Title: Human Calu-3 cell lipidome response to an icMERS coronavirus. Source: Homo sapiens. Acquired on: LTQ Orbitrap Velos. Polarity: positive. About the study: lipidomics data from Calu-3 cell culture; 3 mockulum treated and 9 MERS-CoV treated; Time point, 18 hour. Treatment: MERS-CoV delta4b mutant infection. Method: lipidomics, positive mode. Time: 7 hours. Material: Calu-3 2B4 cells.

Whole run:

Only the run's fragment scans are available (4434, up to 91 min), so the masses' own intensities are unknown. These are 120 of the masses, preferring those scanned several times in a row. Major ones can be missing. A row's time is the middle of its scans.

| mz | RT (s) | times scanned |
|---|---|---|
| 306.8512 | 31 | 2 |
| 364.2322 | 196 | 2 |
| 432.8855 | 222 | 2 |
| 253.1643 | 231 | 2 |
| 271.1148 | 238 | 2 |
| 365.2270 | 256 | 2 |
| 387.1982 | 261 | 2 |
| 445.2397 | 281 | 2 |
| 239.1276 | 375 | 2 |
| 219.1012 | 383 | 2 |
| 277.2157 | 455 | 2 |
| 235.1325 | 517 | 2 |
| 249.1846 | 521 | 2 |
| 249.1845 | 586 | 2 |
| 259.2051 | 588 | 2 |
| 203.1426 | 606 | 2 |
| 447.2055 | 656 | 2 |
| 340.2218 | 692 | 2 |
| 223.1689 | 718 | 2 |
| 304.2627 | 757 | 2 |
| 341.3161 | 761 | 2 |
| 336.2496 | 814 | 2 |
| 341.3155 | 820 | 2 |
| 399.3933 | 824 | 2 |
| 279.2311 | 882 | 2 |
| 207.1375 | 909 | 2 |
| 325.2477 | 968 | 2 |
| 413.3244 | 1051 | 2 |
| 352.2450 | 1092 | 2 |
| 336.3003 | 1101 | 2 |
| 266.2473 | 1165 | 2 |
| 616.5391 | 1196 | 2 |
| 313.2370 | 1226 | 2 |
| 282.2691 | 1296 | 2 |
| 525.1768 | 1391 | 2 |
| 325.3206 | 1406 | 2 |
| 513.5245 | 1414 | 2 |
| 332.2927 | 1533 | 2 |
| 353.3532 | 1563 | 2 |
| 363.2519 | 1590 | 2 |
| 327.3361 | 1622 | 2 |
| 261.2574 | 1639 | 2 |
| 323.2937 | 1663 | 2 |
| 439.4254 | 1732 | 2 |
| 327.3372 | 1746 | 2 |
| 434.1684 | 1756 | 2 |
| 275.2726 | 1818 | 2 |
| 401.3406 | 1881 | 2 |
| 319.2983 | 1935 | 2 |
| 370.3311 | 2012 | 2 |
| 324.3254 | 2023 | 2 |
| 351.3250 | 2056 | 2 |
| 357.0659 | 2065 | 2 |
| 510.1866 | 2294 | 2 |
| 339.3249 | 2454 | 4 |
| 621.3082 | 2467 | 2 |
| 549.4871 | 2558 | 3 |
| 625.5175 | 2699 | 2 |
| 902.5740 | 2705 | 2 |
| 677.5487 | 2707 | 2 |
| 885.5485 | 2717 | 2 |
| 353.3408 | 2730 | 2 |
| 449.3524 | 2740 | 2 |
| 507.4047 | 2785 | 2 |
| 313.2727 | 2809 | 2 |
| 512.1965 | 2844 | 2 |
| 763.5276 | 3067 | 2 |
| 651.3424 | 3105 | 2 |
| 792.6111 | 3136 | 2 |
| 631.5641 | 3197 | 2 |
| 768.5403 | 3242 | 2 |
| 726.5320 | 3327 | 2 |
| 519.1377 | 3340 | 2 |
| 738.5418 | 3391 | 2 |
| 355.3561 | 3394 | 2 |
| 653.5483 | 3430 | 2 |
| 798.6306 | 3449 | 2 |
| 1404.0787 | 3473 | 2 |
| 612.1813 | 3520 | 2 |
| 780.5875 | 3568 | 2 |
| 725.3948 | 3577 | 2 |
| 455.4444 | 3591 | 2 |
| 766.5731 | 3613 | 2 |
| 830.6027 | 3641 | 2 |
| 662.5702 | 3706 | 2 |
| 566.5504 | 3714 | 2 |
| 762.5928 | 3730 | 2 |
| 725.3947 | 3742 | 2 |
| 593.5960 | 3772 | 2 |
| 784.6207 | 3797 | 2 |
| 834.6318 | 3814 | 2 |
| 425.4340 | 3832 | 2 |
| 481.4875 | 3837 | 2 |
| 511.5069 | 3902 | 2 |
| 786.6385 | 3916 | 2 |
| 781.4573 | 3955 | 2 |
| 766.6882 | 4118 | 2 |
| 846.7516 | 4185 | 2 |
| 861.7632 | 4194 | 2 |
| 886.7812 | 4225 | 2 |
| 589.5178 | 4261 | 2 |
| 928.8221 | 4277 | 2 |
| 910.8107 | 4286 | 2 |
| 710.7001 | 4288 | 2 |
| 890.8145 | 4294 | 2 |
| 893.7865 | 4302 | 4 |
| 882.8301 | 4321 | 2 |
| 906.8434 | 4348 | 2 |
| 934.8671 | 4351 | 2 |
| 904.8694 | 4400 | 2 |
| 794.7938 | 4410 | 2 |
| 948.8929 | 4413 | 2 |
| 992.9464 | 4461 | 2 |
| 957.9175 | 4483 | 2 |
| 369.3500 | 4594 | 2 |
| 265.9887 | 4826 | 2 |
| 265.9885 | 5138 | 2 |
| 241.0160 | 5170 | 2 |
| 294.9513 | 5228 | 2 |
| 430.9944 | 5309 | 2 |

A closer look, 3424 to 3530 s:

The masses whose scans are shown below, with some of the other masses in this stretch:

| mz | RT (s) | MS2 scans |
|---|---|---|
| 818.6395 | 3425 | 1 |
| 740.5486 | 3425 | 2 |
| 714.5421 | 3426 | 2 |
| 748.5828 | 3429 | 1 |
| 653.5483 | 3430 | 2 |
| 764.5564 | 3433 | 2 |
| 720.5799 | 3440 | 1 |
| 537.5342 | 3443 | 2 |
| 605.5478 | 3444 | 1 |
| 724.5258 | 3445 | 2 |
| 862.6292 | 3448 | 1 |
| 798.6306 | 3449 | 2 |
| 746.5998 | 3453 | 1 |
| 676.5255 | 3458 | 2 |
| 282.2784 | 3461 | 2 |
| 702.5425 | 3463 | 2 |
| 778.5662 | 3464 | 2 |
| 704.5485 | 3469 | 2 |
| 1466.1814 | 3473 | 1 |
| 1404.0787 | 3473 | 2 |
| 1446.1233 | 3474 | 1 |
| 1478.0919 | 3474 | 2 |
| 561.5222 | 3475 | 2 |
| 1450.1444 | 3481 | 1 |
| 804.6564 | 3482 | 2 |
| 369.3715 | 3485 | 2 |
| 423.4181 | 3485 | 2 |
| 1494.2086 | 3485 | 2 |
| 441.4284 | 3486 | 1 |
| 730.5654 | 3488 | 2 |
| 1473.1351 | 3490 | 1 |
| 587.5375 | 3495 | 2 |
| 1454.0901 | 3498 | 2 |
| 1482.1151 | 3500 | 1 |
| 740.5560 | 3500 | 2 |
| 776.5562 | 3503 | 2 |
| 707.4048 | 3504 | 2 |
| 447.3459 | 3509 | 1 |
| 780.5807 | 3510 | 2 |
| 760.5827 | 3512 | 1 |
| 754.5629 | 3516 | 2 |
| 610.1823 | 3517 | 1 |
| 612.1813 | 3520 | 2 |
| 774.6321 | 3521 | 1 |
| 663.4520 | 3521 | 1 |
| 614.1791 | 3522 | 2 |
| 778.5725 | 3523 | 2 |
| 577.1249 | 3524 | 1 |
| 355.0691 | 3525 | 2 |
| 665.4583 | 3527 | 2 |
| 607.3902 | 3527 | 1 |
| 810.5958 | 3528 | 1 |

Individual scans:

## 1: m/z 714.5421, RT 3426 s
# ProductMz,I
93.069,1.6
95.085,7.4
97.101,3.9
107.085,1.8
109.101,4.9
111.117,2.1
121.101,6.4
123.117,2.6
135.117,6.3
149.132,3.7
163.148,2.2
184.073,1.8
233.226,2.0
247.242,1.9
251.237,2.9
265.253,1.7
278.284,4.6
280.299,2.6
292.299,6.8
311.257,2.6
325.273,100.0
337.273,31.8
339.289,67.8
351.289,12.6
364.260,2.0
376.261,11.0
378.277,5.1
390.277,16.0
Likely formula C40H76NO7P ([M+H]+, ion C40H77NO7P+). (p = 0.99).
Peak formulas, by exact mass:
- 95.085: C7H11+
- 109.101: C8H13+
- 121.101: C9H13+
- 135.117: C10H15+
- 278.284: C19H36N+
- 292.299: C20H38N+
- 325.273: C20H37O3+
- 337.273: C21H37O3+
- 339.289: C21H39O3+
- 351.289: C22H39O3+
- 376.261: C19H39NO4P+
- 378.277: C19H41NO4P+
- 390.277: C20H41NO4P+

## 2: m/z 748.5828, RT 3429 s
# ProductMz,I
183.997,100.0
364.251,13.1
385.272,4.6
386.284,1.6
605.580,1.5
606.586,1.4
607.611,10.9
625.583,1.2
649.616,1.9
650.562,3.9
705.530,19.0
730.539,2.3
Tentative composition C41H83NO8P+. A better scan would help confirm this. Much of the strong signal is not assigned to this ion.

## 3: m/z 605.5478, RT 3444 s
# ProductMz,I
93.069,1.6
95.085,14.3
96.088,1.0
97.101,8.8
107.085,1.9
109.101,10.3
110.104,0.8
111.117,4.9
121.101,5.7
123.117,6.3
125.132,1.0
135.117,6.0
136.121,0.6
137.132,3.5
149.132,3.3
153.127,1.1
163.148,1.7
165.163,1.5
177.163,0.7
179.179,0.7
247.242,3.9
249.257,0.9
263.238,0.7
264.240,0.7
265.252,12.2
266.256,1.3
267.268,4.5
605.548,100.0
Composition C39H73O4+; not identified further. (p = 1.00).
Peak formulas, by exact mass:
- 93.069: C7H9+
- 95.085: C7H11+
- 97.101: C7H13+
- 107.085: C8H11+
- 109.101: C8H13+
- 111.117: C8H15+
- 121.101: C9H13+
- 123.117: C9H15+
- 125.132: C9H17+
- 135.117: C10H15+
- 137.132: C10H17+
- 149.132: C11H17+
- 153.127: C10H17O+
- 163.148: C12H19+
- 165.163: C12H21+
- 177.163: C13H21+
- 179.179: C13H23+
- 247.242: C18H31+
- 249.257: C18H33+
- 265.252: C18H33O+
- 267.268: C18H35O+
- 605.548: precursor

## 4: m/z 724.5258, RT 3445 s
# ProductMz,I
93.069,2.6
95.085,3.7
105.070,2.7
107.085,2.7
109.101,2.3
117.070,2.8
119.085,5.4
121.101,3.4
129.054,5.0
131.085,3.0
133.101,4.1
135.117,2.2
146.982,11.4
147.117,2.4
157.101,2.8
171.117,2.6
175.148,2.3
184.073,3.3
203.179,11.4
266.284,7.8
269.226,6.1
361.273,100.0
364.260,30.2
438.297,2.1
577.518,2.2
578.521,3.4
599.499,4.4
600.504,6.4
Composition C41H75NO7P+; not identified further. (p = 1.00). Likely class: Glycerophospholipids.
Peak formulas, by exact mass:
- 119.085: C9H11+
- 129.054: C6H9O3+
- 133.101: C10H13+
- 203.179: C15H23+
- 266.284: C18H36N+
- 269.226: C20H29+
- 361.273: C23H37O3+
- 364.260: C18H39NO4P+

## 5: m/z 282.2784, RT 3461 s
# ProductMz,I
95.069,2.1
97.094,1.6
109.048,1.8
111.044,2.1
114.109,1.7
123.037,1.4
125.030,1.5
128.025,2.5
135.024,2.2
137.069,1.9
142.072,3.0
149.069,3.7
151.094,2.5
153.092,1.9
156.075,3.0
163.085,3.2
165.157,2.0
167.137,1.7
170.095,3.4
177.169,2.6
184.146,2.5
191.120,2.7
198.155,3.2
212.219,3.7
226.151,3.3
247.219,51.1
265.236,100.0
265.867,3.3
Tentative composition C18H36NO+. Much of the strong signal is not assigned to this ion.

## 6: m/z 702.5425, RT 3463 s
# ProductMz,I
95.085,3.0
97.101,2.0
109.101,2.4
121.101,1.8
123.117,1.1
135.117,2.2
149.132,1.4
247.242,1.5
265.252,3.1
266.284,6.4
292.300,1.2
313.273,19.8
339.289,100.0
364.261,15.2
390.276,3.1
Composition C39H77NO7P+; not identified further. (p = 0.99).
Peak formulas, by exact mass:
- 266.284: C18H36N+
- 313.273: C19H37O3+
- 339.289: C21H39O3+
- 364.261: C18H39NO4P+

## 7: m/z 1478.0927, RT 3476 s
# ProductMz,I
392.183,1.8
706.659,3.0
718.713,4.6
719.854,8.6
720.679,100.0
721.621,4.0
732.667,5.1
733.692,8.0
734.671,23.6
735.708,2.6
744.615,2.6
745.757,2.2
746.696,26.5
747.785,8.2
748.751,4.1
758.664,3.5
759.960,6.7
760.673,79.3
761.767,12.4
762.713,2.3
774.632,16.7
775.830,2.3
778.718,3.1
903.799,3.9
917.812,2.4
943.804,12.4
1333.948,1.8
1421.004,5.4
Tentative composition C82H156N2NaO14P2+. Another ion of the same compound would help confirm this. Much of the strong signal is not assigned to this ion.

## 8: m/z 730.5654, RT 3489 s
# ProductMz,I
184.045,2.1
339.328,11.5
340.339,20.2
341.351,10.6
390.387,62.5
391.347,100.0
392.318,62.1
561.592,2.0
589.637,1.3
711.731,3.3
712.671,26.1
Tentative composition C41H79NO7P+. What was isolated is the M+2 isotope of that ion. (p = 0.51)

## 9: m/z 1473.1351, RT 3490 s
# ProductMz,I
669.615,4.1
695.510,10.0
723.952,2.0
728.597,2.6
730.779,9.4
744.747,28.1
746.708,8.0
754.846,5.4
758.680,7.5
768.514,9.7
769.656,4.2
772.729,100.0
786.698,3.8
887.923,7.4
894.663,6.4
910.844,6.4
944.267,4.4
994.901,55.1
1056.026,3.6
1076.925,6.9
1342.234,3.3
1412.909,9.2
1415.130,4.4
Tentative composition C82H160N3O14P2+. Another ion of the same compound would help confirm this. Much of the strong signal is not assigned to this ion.

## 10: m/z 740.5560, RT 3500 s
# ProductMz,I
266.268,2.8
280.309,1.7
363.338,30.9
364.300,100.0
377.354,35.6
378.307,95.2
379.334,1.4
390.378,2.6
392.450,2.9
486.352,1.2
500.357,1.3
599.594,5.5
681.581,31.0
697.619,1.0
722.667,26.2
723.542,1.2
Tentatively the lipid PC 34:2 (C42H80NO8P, [M+H-H2O]+). A better scan would help confirm this. (p = 0.51).
Peak formulas, by exact mass:
- 364.300: C26H38N+

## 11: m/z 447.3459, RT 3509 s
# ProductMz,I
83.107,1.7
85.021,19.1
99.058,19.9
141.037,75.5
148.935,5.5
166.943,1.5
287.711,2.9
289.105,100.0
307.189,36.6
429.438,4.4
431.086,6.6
Likely formula C28H46O4 ([M+H]+, ion C28H47O4+). Much of the strong signal is not assigned to this ion.

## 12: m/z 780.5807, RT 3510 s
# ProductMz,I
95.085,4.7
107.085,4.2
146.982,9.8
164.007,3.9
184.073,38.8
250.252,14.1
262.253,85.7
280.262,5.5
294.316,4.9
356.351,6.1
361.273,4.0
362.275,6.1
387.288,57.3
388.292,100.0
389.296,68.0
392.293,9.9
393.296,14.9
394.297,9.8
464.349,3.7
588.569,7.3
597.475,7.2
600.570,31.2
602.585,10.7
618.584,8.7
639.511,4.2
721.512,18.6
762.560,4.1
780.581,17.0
Tentative composition C45H81NO7P+. What was isolated is the M+2 isotope of that ion. (p = 0.55)

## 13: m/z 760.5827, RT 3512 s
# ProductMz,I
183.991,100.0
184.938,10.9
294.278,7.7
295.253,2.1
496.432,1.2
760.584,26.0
Composition C42H83NO8P+; not identified further. (p = 0.95).
Peak formulas, by exact mass:
- 183.991: C7H5O4P+•
- 294.278: C19H36NO+
- 760.584: precursor

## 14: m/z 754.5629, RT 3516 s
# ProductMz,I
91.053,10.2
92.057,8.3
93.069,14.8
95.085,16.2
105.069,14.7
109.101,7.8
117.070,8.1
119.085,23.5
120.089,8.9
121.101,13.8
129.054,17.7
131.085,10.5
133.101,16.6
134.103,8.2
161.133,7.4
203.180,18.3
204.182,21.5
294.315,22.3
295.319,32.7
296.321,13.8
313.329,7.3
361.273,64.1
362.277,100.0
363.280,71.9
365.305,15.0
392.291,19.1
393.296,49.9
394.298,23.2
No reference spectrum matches. Formula: undetermined. Small ions: 133.101 C10H13+, 131.085 C10H11+, 129.054 C6H9O3+, 121.101 C9H13+, 119.085 C9H11+, 117.070 C9H9+, 109.101 C8H13+, 105.069 C8H9+, 95.085 C7H11+, 93.069 C7H9+, 91.053 C7H7+.

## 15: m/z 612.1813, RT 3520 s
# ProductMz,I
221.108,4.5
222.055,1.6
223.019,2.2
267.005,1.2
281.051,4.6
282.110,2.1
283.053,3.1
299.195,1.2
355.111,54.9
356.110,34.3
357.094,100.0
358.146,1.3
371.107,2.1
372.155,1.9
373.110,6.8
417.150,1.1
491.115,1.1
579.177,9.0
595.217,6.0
Likely siloxane background ion. A better scan would help confirm this. (p = 0.93)

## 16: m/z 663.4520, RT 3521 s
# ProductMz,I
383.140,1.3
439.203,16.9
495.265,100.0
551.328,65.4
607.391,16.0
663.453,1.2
[M+H]+ of Tris(2,4-di-tert-butylphenyl)phosphate (C42H63O4P); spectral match. CC(C)(C)c1ccc(OP(=O)(Oc2ccc(C(C)(C)C)cc2C(C)(C)C)Oc2ccc(C(C)(C)C)cc2C(C)(C)C)c(C(C)(C)C)c1.
Peak formulas, by exact mass:
- 383.140: C22H24O4P+
- 439.203: C26H32O4P+
- 495.265: C30H40O4P+
- 551.328: C34H48O4P+
- 607.391: C38H56O4P+
- 663.453: precursor

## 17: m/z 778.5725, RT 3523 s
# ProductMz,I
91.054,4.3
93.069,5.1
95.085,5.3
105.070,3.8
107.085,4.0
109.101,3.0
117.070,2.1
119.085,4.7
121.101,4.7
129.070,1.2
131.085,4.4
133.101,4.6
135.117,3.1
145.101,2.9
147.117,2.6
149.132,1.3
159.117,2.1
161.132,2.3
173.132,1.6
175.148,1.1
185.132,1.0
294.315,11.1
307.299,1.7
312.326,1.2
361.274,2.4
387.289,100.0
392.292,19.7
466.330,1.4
Composition C45H81NO7P+; not identified further. (p = 1.00). Likely class: Glycerophospholipids.
Peak formulas, by exact mass:
- 91.054: C7H7+
- 93.069: C7H9+
- 95.085: C7H11+
- 107.085: C8H11+
- 119.085: C9H11+
- 121.101: C9H13+
- 131.085: C10H11+
- 133.101: C10H13+
- 294.315: C20H40N+
- 387.289: C25H39O3+
- 392.292: C20H43NO4P+

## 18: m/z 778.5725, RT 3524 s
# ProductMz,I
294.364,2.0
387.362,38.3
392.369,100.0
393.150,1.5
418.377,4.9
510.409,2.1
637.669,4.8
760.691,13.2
Composition C45H81NO7P+; not identified further. A better scan would help confirm this.

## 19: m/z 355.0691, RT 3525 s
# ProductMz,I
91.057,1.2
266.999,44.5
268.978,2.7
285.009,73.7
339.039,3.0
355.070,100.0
Likely siloxane background ion. (p = 0.95)

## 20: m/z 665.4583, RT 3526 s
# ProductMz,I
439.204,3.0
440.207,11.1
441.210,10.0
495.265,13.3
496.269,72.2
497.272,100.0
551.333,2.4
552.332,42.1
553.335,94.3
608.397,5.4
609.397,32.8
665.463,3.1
Tentative composition C42H64O4P+. What was isolated is the M+2 isotope of that ion.

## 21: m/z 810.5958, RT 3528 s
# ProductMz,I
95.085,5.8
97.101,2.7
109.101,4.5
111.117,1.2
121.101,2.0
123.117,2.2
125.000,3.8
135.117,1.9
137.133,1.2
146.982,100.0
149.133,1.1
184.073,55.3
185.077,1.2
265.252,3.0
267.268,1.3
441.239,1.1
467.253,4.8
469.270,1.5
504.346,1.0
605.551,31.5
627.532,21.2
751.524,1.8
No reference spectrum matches. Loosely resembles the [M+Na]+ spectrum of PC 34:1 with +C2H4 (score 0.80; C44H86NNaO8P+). Formula: undetermined. Small ions: 95.085 C7H11+.

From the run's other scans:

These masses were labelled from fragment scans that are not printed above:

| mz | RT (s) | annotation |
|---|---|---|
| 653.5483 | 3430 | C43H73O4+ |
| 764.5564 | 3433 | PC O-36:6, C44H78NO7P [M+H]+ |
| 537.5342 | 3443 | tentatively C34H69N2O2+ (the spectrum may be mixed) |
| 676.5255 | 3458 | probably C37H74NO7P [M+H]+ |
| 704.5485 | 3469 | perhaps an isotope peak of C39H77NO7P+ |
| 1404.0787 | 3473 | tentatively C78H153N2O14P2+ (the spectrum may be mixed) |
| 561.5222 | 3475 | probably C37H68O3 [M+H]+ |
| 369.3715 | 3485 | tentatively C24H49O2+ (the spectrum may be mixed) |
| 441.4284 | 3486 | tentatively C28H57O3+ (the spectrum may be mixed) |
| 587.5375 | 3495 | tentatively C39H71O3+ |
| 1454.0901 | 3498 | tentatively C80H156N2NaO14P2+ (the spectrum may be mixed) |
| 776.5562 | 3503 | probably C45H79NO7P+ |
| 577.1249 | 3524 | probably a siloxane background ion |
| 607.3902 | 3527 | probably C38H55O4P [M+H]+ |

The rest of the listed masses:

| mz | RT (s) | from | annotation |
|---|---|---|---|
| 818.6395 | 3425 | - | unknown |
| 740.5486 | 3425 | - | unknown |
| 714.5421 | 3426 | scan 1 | probably C40H76NO7P [M+H]+ |
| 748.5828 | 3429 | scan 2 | tentatively C41H83NO8P+ (the spectrum may be mixed) |
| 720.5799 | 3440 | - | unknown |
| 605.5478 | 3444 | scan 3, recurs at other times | C39H73O4+ (perhaps background, or a peak's tail) |
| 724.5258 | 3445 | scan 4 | C41H75NO7P+ |
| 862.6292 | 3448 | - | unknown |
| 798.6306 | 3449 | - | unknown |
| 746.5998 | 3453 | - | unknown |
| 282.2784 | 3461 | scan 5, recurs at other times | tentatively C18H36NO+ (the spectrum may be mixed) (perhaps background, or a peak's tail) |
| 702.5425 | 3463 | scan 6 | C39H77NO7P+ |
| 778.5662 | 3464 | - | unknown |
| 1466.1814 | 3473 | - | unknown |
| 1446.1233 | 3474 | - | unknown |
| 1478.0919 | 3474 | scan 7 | tentatively C82H156N2NaO14P2+ (the spectrum may be mixed) |
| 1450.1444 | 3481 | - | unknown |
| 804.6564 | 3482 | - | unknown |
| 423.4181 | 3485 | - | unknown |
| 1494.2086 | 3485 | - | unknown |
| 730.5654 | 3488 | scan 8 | perhaps an isotope peak of C41H79NO7P+ |
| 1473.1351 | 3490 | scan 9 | tentatively C82H160N3O14P2+ (the spectrum may be mixed) |
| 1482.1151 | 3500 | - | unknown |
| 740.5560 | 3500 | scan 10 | tentatively PC 34:2, C42H80NO8P [M+H-H2O]+ |
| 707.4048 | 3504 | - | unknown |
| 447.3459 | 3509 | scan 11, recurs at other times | probably C28H46O4 [M+H]+ (the spectrum may be mixed) (perhaps background, or a peak's tail) |
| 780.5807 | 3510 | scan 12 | perhaps an isotope peak of C45H81NO7P+ |
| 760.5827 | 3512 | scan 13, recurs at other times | C42H83NO8P+ (perhaps background, or a peak's tail) |
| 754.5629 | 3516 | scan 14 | unknown |
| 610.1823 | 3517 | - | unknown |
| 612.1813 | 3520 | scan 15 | probably a siloxane background ion |
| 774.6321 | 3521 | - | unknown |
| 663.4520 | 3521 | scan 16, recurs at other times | putatively Tris(2,4-di-tert-butylphenyl)phosphate, C42H63O4P [M+H]+, usually a lab contaminant (perhaps background, or a peak's tail) |
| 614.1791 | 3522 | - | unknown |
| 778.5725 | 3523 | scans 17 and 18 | C45H81NO7P+ |
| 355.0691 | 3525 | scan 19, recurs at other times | probably a siloxane background ion (perhaps background, or a peak's tail) |
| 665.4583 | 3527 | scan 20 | perhaps an isotope peak of C42H64O4P+ |
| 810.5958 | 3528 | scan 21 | unknown |